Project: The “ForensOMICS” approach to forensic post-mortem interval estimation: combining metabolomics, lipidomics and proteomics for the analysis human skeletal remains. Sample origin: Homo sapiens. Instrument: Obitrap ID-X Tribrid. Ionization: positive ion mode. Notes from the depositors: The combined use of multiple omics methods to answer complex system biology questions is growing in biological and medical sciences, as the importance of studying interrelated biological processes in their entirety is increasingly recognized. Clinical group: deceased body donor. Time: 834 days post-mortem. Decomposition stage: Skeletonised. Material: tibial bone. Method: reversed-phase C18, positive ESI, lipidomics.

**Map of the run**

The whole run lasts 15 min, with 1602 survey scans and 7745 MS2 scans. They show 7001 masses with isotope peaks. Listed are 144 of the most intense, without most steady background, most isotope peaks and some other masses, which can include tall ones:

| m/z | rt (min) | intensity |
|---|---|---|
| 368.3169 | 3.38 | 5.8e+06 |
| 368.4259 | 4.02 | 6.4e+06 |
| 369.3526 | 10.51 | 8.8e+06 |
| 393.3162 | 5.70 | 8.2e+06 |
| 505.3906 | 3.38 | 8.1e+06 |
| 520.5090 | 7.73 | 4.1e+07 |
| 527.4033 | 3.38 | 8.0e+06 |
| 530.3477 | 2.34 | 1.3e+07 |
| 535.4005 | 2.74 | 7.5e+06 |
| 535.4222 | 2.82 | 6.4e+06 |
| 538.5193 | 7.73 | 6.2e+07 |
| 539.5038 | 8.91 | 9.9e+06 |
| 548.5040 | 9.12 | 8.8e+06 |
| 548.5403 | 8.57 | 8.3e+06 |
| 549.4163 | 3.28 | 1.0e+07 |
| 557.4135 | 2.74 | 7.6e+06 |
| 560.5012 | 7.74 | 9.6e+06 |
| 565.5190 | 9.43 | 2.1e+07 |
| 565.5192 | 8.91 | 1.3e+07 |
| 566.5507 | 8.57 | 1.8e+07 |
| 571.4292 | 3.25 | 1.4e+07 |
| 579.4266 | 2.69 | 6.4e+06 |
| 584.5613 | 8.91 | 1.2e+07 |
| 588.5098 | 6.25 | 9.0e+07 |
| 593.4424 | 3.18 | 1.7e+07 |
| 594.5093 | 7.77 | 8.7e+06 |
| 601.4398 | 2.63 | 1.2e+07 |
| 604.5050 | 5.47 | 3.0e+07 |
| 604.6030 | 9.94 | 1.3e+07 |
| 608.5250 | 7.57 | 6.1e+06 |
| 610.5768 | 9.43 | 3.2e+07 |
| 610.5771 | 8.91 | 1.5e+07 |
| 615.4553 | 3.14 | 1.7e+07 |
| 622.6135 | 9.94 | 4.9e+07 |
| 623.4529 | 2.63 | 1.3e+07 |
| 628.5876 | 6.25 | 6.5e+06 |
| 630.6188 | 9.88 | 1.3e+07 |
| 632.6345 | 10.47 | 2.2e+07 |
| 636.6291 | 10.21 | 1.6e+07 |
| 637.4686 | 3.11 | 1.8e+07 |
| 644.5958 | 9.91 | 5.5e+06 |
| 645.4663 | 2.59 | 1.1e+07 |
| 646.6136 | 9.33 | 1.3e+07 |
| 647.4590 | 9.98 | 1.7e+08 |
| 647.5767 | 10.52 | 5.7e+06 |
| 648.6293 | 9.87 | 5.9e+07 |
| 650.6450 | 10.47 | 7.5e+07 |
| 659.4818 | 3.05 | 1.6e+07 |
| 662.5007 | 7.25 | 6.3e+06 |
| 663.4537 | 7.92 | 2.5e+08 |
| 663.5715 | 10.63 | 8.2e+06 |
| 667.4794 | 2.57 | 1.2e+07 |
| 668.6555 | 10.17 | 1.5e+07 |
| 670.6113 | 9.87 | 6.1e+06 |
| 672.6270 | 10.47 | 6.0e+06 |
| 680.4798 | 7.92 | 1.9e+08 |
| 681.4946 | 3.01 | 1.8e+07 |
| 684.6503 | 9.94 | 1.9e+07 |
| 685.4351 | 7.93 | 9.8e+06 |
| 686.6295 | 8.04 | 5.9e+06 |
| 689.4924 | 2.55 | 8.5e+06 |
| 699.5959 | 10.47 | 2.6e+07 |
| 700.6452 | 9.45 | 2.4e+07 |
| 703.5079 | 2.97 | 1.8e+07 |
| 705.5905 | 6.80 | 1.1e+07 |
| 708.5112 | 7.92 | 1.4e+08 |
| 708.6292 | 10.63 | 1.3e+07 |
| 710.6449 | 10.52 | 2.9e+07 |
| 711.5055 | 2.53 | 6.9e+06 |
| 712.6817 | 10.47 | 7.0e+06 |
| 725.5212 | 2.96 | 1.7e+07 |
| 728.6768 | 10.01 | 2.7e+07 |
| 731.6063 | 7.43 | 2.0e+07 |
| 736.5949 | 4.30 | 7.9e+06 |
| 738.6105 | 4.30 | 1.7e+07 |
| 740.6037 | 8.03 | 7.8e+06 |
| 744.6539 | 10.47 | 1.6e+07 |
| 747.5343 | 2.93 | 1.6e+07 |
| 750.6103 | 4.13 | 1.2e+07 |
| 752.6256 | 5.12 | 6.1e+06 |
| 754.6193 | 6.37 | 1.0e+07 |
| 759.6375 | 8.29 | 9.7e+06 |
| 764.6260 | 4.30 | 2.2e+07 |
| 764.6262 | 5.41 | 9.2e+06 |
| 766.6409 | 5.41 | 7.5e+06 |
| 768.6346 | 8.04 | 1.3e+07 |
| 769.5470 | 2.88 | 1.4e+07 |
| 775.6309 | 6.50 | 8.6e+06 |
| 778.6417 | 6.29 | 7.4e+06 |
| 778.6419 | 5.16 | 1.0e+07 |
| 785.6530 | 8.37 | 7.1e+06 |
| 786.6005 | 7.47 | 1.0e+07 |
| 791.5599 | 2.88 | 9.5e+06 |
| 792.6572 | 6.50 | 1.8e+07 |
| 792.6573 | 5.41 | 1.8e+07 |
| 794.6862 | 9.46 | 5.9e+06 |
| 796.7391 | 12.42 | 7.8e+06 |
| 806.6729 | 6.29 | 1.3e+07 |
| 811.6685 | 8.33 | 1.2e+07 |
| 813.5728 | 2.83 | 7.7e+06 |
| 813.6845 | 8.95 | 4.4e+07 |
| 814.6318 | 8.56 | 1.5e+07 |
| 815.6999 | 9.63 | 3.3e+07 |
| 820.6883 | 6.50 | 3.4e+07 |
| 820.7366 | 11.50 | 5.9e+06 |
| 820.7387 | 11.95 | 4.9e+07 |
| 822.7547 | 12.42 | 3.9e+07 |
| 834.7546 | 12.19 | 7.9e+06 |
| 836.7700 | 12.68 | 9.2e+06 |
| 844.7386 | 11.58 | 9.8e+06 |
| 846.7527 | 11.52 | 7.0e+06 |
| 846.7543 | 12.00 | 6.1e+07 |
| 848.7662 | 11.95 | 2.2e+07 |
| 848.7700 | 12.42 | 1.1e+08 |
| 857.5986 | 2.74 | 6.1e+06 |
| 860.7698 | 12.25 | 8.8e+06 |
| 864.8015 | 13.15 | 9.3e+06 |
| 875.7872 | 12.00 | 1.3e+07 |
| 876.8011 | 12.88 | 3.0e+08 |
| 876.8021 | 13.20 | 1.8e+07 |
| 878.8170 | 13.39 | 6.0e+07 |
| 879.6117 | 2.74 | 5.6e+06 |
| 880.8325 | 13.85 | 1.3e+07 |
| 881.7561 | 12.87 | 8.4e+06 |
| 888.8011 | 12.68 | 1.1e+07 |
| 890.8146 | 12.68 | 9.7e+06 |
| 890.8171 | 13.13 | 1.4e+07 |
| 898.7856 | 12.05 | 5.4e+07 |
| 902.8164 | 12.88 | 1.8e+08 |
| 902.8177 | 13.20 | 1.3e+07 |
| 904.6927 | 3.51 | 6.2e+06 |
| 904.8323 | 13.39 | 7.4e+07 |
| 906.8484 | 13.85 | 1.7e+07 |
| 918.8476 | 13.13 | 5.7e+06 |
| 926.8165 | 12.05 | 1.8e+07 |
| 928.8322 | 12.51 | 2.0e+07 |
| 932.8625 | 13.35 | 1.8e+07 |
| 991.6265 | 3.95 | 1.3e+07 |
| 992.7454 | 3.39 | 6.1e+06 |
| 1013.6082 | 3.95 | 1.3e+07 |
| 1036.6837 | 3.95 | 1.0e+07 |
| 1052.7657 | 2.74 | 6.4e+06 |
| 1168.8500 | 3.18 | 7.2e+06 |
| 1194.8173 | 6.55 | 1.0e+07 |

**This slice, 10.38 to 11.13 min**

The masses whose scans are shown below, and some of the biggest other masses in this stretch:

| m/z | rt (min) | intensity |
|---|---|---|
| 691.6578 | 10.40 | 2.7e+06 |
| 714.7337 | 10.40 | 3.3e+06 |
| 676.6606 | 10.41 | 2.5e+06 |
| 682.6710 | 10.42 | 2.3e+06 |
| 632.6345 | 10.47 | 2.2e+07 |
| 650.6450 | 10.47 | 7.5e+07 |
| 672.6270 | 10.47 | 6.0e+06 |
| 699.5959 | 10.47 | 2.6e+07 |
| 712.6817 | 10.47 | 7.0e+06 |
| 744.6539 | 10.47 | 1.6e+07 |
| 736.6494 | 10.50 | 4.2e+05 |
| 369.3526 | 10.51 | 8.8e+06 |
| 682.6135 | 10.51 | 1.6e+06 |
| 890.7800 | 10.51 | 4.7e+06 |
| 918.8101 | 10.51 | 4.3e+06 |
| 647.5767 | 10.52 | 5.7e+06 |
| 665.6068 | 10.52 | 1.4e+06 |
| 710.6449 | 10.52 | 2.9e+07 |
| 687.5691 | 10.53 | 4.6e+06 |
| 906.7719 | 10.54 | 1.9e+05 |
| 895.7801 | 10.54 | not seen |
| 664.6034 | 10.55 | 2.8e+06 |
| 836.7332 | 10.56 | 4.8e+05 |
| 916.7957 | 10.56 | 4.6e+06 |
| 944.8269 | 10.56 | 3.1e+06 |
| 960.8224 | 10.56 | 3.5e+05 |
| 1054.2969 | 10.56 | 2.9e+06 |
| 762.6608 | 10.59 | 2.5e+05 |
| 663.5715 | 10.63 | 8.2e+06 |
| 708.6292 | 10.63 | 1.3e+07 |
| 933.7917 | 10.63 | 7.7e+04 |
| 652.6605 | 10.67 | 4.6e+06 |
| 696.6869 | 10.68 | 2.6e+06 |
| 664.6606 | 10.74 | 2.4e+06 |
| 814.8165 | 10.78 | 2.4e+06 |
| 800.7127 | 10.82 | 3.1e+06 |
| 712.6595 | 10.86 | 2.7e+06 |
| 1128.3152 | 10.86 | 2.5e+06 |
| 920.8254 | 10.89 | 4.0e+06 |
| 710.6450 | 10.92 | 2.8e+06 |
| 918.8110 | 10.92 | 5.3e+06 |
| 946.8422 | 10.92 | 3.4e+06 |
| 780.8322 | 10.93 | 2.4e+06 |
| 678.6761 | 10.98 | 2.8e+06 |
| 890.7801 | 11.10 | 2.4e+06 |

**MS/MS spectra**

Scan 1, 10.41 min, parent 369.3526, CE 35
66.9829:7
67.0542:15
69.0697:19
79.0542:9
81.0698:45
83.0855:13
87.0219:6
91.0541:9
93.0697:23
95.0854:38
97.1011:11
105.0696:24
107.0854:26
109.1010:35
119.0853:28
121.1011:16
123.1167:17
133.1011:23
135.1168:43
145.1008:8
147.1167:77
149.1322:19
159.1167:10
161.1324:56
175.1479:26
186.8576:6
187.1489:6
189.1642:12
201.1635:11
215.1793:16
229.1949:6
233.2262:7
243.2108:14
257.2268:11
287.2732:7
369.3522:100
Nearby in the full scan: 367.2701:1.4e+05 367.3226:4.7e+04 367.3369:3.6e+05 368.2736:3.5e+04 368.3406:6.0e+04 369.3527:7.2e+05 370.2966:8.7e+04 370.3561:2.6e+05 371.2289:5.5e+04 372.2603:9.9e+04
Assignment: Ion formula C27H45+; adduct and structure open. Estimated probability 1.00. Likely class: Steroids and steroid derivatives.
Annotated peaks: 369.3522 = C27H45+ (precursor) | 287.2732 = C21H35+ (C6H10 lost) | 257.2268 = C19H29+ (C8H16 lost) | 243.2108 = C18H27+ (C9H18 lost) | 233.2262 = C17H29+ (C10H16 lost) | 229.1949 = C17H25+ (C10H20 lost) | 215.1793 = C16H23+ (C11H22 lost) | 201.1635 = C15H21+ (C12H24 lost) | 189.1642 = C14H21+ (C13H24 lost) | 187.1489 = C14H19+ (C13H26 lost) | 175.1479 = C13H19+ (C14H26 lost) | 161.1324 = C12H17+ | 159.1167 = C12H15+ | 149.1322 = C11H17+ | 147.1167 = C11H15+ | 145.1008 = C11H13+ | 135.1168 = C10H15+ | 123.1167 = C9H15+ | 121.1011 = C9H13+ | 119.0853 = C9H11+ | 109.1010 = C8H13+ | 107.0854 = C8H11+ | 105.0696 = C8H9+ | 97.1011 = C7H13+ | 95.0854 = C7H11+ | 93.0697 = C7H9+ | 91.0541 = C7H7+ | 83.0855 = C6H11+ | 81.0698 = C6H9+ | 79.0542 = C6H7+ | 69.0697 = C5H9+ | 67.0542 = C5H7+

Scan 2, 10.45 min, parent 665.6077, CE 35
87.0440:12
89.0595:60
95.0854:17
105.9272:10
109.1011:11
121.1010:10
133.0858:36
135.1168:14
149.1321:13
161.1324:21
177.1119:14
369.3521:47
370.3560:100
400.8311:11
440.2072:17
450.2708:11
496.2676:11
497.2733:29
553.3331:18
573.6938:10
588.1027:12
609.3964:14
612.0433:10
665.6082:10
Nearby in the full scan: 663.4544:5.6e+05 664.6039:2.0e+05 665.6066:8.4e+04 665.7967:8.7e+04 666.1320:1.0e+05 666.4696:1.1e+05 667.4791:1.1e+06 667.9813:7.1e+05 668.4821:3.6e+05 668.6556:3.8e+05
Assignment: Best ion formula, uncertain: C45H78NO2+. What was isolated is the M+1 isotope of that ion. The spectrum may be mixed.

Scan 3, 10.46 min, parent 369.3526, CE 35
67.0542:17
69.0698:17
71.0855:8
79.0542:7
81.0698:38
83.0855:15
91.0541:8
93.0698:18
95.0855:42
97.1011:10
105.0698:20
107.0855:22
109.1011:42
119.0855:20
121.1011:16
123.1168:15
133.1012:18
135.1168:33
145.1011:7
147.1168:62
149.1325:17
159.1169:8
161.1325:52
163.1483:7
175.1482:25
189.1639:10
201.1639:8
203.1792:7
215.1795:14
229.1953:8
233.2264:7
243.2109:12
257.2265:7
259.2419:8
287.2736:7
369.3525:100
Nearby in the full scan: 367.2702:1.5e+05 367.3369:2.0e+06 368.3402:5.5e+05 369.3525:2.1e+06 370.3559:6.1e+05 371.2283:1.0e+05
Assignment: Ion formula C27H45+; adduct and structure open. Estimated probability 1.00. Likely class: Steroids and steroid derivatives.
Annotated peaks: 369.3525 = C27H45+ (precursor) | 287.2736 = C21H35+ (C6H10 lost) | 259.2419 = C19H31+ (C8H14 lost) | 257.2265 = C19H29+ (C8H16 lost) | 243.2109 = C18H27+ (C9H18 lost) | 233.2264 = C17H29+ (C10H16 lost) | 229.1953 = C17H25+ (C10H20 lost) | 215.1795 = C16H23+ (C11H22 lost) | 203.1792 = C15H23+ (C12H22 lost) | 201.1639 = C15H21+ (C12H24 lost) | 189.1639 = C14H21+ (C13H24 lost) | 175.1482 = C13H19+ (C14H26 lost) | 163.1483 = C12H19+ | 161.1325 = C12H17+ | 159.1169 = C12H15+ | 149.1325 = C11H17+ | 147.1168 = C11H15+ | 145.1011 = C11H13+ | 135.1168 = C10H15+ | 123.1168 = C9H15+ | 121.1011 = C9H13+ | 119.0855 = C9H11+ | 109.1011 = C8H13+ | 107.0855 = C8H11+ | 105.0698 = C8H9+ | 97.1011 = C7H13+ | 95.0855 = C7H11+ | 93.0698 = C7H9+ | 91.0541 = C7H7+ | 83.0855 = C6H11+ | 81.0698 = C6H9+ | 79.0542 = C6H7+ | 71.0855 = C5H11+ | 69.0698 = C5H9+ | 67.0542 = C5H7+

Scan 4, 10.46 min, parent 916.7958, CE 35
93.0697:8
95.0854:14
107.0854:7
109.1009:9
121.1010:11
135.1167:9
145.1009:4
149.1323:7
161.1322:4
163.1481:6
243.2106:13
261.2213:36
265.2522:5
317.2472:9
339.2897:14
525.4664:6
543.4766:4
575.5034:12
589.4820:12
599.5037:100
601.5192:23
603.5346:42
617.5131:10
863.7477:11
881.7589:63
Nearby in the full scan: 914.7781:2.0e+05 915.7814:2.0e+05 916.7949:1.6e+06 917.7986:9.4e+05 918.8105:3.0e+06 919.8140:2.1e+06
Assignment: Tentative: TG 54:4;O (C57H102O7, [M+NH4]+). Only the total of carbons and double bonds is known. Belongs to triacylglycerol.
Annotated peaks: 881.7589 = C57H101O6+ (H2O + NH3 lost) | 863.7477 = C57H99O5+ (2 H2O + NH3 lost) | 617.5131 = C39H69O5+ | 601.5192 = C39H69O4+ | 599.5037 = C39H67O4+ | 589.4820 = C37H65O5+ | 339.2897 = C21H39O3+ | 317.2472 = C21H33O2+ | 265.2522 = C18H33O+ | 261.2213 = C18H29O+ | 243.2106 = C18H27+ | 163.1481 = C12H19+ | 149.1323 = C11H17+ | 145.1009 = C11H13+ | 135.1167 = C10H15+

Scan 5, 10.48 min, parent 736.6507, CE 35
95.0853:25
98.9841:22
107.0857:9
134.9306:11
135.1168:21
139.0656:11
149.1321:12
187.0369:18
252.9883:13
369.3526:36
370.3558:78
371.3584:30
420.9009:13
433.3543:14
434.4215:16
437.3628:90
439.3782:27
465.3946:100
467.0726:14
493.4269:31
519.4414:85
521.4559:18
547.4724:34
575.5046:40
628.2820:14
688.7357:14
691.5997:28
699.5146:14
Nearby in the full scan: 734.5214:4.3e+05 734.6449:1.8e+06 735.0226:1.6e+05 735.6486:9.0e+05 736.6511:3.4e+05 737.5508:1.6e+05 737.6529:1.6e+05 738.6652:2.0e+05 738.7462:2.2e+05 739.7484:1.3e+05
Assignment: Best ion formula, uncertain: C49H84NO3+. What was isolated is the M+2 isotope of that ion. Estimated probability 0.76.

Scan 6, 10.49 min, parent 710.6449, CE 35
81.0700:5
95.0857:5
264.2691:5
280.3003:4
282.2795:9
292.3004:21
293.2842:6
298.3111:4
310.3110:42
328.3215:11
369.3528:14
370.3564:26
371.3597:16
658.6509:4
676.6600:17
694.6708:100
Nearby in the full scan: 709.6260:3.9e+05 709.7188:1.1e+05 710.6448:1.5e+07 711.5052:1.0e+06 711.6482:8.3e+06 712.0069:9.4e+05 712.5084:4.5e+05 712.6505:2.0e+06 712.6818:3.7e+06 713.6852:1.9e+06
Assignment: Best ion formula, uncertain: C47H84NO3+. This scan alone may not settle the call. Much of the strong signal is not assigned to this ion.

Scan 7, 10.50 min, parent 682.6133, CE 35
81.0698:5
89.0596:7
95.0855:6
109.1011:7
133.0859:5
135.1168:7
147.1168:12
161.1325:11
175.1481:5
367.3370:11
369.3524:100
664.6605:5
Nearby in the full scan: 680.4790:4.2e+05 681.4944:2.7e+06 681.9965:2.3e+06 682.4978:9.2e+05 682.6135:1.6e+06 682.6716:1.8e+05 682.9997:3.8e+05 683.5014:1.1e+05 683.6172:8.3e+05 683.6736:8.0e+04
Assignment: Likely the lipid CE 18:2;O (C45H76O3, [M+NH4]+). Estimated probability 0.85. The spectrum may be mixed.
Annotated peaks: 369.3524 = C27H45+ | 367.3370 = C27H43+ | 175.1481 = C13H19+ | 161.1325 = C12H17+ | 147.1168 = C11H15+ | 135.1168 = C10H15+ | 109.1011 = C8H13+ | 95.0855 = C7H11+ | 81.0698 = C6H9+

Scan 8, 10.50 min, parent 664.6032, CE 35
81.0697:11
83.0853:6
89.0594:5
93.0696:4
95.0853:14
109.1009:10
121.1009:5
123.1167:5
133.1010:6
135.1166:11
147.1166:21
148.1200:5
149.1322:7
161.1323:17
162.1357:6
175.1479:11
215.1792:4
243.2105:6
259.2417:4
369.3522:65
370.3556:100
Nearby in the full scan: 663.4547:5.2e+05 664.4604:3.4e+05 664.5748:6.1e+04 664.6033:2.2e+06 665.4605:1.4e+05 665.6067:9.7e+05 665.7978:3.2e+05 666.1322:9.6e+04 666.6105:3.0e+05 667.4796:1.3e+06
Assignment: cholesteryl ester; CE 18:3; C45H74O2; [M+NH4]+.
Annotated peaks: 369.3522 = C27H45+ | 259.2417 = C19H31+ | 243.2105 = C18H27+ | 215.1792 = C16H23+ | 175.1479 = C13H19+ | 161.1323 = C12H17+ | 149.1322 = C11H17+ | 147.1166 = C11H15+ | 135.1166 = C10H15+ | 123.1167 = C9H15+ | 121.1009 = C9H13+ | 109.1009 = C8H13+ | 95.0853 = C7H11+ | 93.0696 = C7H9+ | 83.0853 = C6H11+ | 81.0697 = C6H9+

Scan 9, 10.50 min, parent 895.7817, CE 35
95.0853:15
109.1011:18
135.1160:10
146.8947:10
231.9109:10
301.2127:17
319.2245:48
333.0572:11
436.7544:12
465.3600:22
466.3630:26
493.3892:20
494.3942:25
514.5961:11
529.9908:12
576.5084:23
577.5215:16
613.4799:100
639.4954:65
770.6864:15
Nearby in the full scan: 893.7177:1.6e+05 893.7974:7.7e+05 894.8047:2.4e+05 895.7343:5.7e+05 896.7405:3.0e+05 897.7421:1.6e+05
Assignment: Fragments with one fitting formula: 135.1160 C10H15+, 109.1011 C8H13+, 95.0853 C7H11+.

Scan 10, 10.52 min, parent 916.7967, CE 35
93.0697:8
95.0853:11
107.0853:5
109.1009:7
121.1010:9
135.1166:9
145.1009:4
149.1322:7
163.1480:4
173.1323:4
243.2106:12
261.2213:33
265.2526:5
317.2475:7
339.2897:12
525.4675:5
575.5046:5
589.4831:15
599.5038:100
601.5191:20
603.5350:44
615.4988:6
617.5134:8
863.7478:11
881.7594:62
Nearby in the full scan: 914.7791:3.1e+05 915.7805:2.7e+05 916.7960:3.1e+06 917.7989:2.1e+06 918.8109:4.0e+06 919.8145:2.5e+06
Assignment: [M+NH4]+ of C57H102O7. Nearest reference: TG 54:4;O; the fit is partial. Sum composition; the individual chains are not resolved. (triacylglycerol).
Annotated peaks: 881.7594 = C57H101O6+ (H2O + NH3 lost) | 863.7478 = C57H99O5+ (2 H2O + NH3 lost) | 601.5191 = C39H69O4+ | 599.5038 = C39H67O4+ | 589.4831 = C37H65O5+ | 339.2897 = C21H39O3+ | 265.2526 = C18H33O+ | 261.2213 = C18H29O+ | 243.2106 = C18H27+ | 163.1480 = C12H19+ | 149.1322 = C11H17+ | 145.1009 = C11H13+ | 135.1166 = C10H15+

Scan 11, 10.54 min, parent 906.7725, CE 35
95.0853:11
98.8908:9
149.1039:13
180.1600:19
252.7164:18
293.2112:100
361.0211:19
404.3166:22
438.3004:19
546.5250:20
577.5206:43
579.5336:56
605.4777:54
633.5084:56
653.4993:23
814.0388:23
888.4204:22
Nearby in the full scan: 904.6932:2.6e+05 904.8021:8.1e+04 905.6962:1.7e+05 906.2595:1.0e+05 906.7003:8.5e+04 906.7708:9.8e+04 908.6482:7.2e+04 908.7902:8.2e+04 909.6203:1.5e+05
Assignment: Ion formula C55H104NO8+; adduct and structure open. Estimated probability 0.93. Likely class: Glycerolipids. This scan alone may not settle the call. The spectrum may be mixed.
Annotated peaks: 653.4993 = C38H69O8+ | 633.5084 = C39H69O6+ | 605.4777 = C37H65O6+ | 579.5336 = C37H71O4+ | 577.5206 = C37H69O4+ | 546.5250 = C36H68NO2+ | 438.3004 = C28H40NO3+ | 404.3166 = C25H42NO3+ | 293.2112 = C18H29O3+ | 95.0853 = C7H11+

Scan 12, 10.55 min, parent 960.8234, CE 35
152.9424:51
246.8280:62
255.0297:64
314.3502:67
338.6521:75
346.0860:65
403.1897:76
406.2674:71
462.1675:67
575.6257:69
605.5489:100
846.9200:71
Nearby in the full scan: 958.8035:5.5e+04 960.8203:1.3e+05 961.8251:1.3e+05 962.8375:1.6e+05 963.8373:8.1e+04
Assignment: Best ion formula, uncertain: C59H110NO8+. This scan alone may not settle the call.

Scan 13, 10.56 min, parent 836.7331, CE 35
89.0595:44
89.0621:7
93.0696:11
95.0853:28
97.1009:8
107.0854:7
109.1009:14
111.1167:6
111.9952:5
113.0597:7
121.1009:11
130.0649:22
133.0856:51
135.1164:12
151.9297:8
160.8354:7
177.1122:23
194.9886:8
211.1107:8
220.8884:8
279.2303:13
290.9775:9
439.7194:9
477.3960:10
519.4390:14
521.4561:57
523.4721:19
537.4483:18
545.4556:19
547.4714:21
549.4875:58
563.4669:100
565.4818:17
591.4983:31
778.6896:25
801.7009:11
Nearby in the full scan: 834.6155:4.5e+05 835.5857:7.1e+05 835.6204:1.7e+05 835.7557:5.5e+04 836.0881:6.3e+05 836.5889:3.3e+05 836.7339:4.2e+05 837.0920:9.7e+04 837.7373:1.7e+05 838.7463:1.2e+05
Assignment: Ion formula C51H98NO7+; adduct and structure open. Estimated probability 0.98. Likely class: Glycerolipids.
Annotated peaks: 778.6896 = C48H92NO6+ (C3H6O lost) | 591.4983 = C37H67O5+ | 565.4818 = C35H65O5+ | 563.4669 = C35H63O5+ | 549.4875 = C35H65O4+ | 547.4714 = C35H63O4+ | 537.4483 = C33H61O5+ | 523.4721 = C33H63O4+ | 521.4561 = C33H61O4+ | 519.4390 = C33H59O4+ | 211.1107 = C15H15O+ | 135.1164 = C10H15+ | 121.1009 = C9H13+ | 113.0597 = C6H9O2+ | 111.1167 = C8H15+ | 109.1009 = C8H13+ | 107.0854 = C8H11+ | 97.1009 = C7H13+ | 95.0853 = C7H11+ | 93.0696 = C7H9+

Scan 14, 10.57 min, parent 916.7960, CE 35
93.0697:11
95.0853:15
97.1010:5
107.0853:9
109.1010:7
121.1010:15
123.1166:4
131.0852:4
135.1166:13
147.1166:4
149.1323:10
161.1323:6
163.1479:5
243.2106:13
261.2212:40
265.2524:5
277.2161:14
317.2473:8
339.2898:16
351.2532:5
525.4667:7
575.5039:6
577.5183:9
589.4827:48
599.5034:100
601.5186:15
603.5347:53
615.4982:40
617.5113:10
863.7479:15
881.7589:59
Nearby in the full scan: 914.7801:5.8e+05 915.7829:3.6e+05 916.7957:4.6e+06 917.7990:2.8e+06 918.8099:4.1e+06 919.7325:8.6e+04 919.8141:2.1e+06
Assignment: Tentative: TG 54:4;O (C57H102O7, [M+NH4]+). Only the total of carbons and double bonds is known. (triacylglycerol).
Annotated peaks: 881.7589 = C57H101O6+ (H2O + NH3 lost) | 863.7479 = C57H99O5+ (2 H2O + NH3 lost) | 617.5113 = C39H69O5+ | 601.5186 = C39H69O4+ | 599.5034 = C39H67O4+ | 589.4827 = C37H65O5+ | 339.2898 = C21H39O3+ | 317.2473 = C21H33O2+ | 265.2524 = C18H33O+ | 261.2212 = C18H29O+ | 243.2106 = C18H27+ | 163.1479 = C12H19+ | 149.1323 = C11H17+ | 135.1166 = C10H15+ | 97.1010 = C7H13+

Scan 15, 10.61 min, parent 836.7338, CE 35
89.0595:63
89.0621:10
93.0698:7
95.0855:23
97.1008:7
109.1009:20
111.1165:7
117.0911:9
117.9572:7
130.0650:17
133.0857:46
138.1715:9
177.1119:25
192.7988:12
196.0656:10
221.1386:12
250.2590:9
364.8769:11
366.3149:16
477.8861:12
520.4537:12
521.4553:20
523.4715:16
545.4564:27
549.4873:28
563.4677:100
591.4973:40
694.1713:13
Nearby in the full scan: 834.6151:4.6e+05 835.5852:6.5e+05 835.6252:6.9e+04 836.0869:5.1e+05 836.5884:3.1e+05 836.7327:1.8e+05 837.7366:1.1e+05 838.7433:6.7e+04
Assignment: Best ion formula, uncertain: C51H98NO7+.
Annotated peaks: 591.4973 = C37H67O5+ | 563.4677 = C35H63O5+ | 549.4873 = C35H65O4+ | 523.4715 = C33H63O4+ | 521.4553 = C33H61O4+ | 366.3149 = C26H40N+ | 117.0911 = C6H13O2+ | 111.1165 = C8H15+ | 109.1009 = C8H13+ | 97.1008 = C7H13+ | 95.0855 = C7H11+ | 93.0698 = C7H9+

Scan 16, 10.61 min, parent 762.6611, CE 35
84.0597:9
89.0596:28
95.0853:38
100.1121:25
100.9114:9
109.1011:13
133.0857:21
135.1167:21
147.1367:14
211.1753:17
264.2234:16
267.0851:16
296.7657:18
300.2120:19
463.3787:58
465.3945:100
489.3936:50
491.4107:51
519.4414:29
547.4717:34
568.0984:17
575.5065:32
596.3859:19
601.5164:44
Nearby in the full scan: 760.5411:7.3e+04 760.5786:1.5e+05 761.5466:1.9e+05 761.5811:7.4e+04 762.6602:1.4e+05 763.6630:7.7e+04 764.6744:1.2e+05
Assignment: Ion formula C47H88NO6+; adduct and structure open. Estimated probability 1.00. Likely class: Glycerolipids.
Annotated peaks: 601.5164 = C39H69O4+ (C8H19NO2 lost) | 547.4717 = C35H63O4+ | 519.4414 = C33H59O4+ | 491.4107 = C31H55O4+ | 489.3936 = C31H53O4+ | 465.3945 = C29H53O4+ | 463.3787 = C29H51O4+ | 267.0851 = C13H15O6+ | 135.1167 = C10H15+ | 109.1011 = C8H13+ | 95.0853 = C7H11+

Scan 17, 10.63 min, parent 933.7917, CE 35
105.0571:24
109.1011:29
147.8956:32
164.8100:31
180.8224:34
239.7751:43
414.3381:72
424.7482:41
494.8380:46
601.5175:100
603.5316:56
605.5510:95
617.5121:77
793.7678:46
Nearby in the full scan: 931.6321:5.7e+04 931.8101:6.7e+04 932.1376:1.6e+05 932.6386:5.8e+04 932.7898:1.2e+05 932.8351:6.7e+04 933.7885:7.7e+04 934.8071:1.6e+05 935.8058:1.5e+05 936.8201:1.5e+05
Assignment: Best ion formula, uncertain: C57H106NO8+. What was isolated is the M+1 isotope of that ion. Estimated probability 0.75.

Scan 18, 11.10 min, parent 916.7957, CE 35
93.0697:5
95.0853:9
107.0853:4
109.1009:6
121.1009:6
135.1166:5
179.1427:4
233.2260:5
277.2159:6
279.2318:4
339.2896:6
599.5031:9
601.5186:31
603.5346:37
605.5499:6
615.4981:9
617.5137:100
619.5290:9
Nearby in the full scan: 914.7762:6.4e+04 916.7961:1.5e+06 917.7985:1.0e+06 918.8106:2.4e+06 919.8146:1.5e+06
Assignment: Best ion formula, uncertain: C57H106NO7+.
Annotated peaks: 619.5290 = C39H71O5+ | 617.5137 = C39H69O5+ | 615.4981 = C39H67O5+ | 605.5499 = C39H73O4+ | 603.5346 = C39H71O4+ | 601.5186 = C39H69O4+ | 599.5031 = C39H67O4+ | 339.2896 = C21H39O3+ | 279.2318 = C18H31O2+ | 277.2159 = C18H29O2+ | 233.2260 = C17H29+ | 179.1427 = C12H19O+ | 135.1166 = C10H15+ | 121.1009 = C9H13+ | 109.1009 = C8H13+ | 107.0853 = C8H11+ | 95.0853 = C7H11+ | 93.0697 = C7H9+

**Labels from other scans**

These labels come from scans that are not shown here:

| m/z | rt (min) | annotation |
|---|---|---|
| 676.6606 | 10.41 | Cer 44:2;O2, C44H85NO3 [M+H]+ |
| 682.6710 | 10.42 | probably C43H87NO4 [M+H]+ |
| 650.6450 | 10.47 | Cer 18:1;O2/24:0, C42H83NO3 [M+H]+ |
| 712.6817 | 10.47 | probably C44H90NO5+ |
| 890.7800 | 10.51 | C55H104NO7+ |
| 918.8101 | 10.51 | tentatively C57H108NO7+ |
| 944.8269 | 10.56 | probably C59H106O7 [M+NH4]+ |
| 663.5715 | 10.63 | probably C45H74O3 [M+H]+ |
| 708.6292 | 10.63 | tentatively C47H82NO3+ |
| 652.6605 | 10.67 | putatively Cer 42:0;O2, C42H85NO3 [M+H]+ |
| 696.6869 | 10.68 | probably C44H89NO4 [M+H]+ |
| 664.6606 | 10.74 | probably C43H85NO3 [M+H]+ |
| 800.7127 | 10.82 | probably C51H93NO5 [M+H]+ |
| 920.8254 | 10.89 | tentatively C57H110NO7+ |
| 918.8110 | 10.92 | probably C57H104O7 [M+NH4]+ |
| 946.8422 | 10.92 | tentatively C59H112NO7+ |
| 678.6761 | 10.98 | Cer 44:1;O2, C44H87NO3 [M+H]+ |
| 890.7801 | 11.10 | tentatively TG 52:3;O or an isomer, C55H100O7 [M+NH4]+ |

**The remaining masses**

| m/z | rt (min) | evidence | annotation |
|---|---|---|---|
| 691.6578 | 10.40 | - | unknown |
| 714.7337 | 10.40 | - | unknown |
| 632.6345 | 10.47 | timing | probably [M+H-H2O]+ of the molecule that gives 650.6450 (Cer 18:1;O2/24:0) |
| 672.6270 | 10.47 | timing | probably [M+Na]+ of the molecule that gives 650.6450 (Cer 18:1;O2/24:0) |
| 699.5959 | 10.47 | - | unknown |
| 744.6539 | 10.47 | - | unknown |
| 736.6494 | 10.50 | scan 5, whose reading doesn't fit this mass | unknown |
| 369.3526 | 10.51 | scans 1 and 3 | C27H45+ |
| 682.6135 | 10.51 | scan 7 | likely CE 18:2;O, C45H76O3 [M+NH4]+ (the spectrum may be mixed) |
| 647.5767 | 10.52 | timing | probably [M+H-H2O]+ of the molecule that gives 682.6135 (likely CE 18:2;O) |
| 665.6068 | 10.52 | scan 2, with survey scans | probably an isotope peak of 664.6034 |
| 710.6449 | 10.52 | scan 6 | tentatively C47H84NO3+ (the spectrum may be mixed) |
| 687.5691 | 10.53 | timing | probably [M+Na]+ of the molecule that gives 682.6135 (likely CE 18:2;O) |
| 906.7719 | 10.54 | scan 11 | probably C55H104NO8+ (the spectrum may be mixed) |
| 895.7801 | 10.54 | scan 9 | unknown |
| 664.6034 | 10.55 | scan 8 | CE 18:3, C45H74O2 [M+NH4]+ |
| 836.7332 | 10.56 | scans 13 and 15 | C51H98NO7+ |
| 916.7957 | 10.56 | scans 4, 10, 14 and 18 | tentatively TG 54:4;O or an isomer, C57H102O7 [M+NH4]+ |
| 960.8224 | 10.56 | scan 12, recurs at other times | tentatively C59H110NO8+ (perhaps background, or a peak's tail) |
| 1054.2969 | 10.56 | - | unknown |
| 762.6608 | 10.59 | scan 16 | C47H88NO6+ |
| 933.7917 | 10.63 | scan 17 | perhaps an isotope peak of C57H106NO8+ |
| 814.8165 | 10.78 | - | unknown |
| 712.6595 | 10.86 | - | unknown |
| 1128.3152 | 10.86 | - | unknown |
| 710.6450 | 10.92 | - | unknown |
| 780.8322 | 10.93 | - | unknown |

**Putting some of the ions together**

- At 10.47 min, 3 masses probably come from one molecule, Cer 18:1;O2/24:0 (C42H83NO3): 650.6450 [M+H]+, 672.6270 [M+Na]+ and 632.6345 [M+H-H2O]+.
- At 10.51 min, 3 masses probably come from one molecule, likely CE 18:2;O (C45H76O3): 682.6135 [M+NH4]+, 687.5691 [M+Na]+ and 647.5767 [M+H-H2O]+.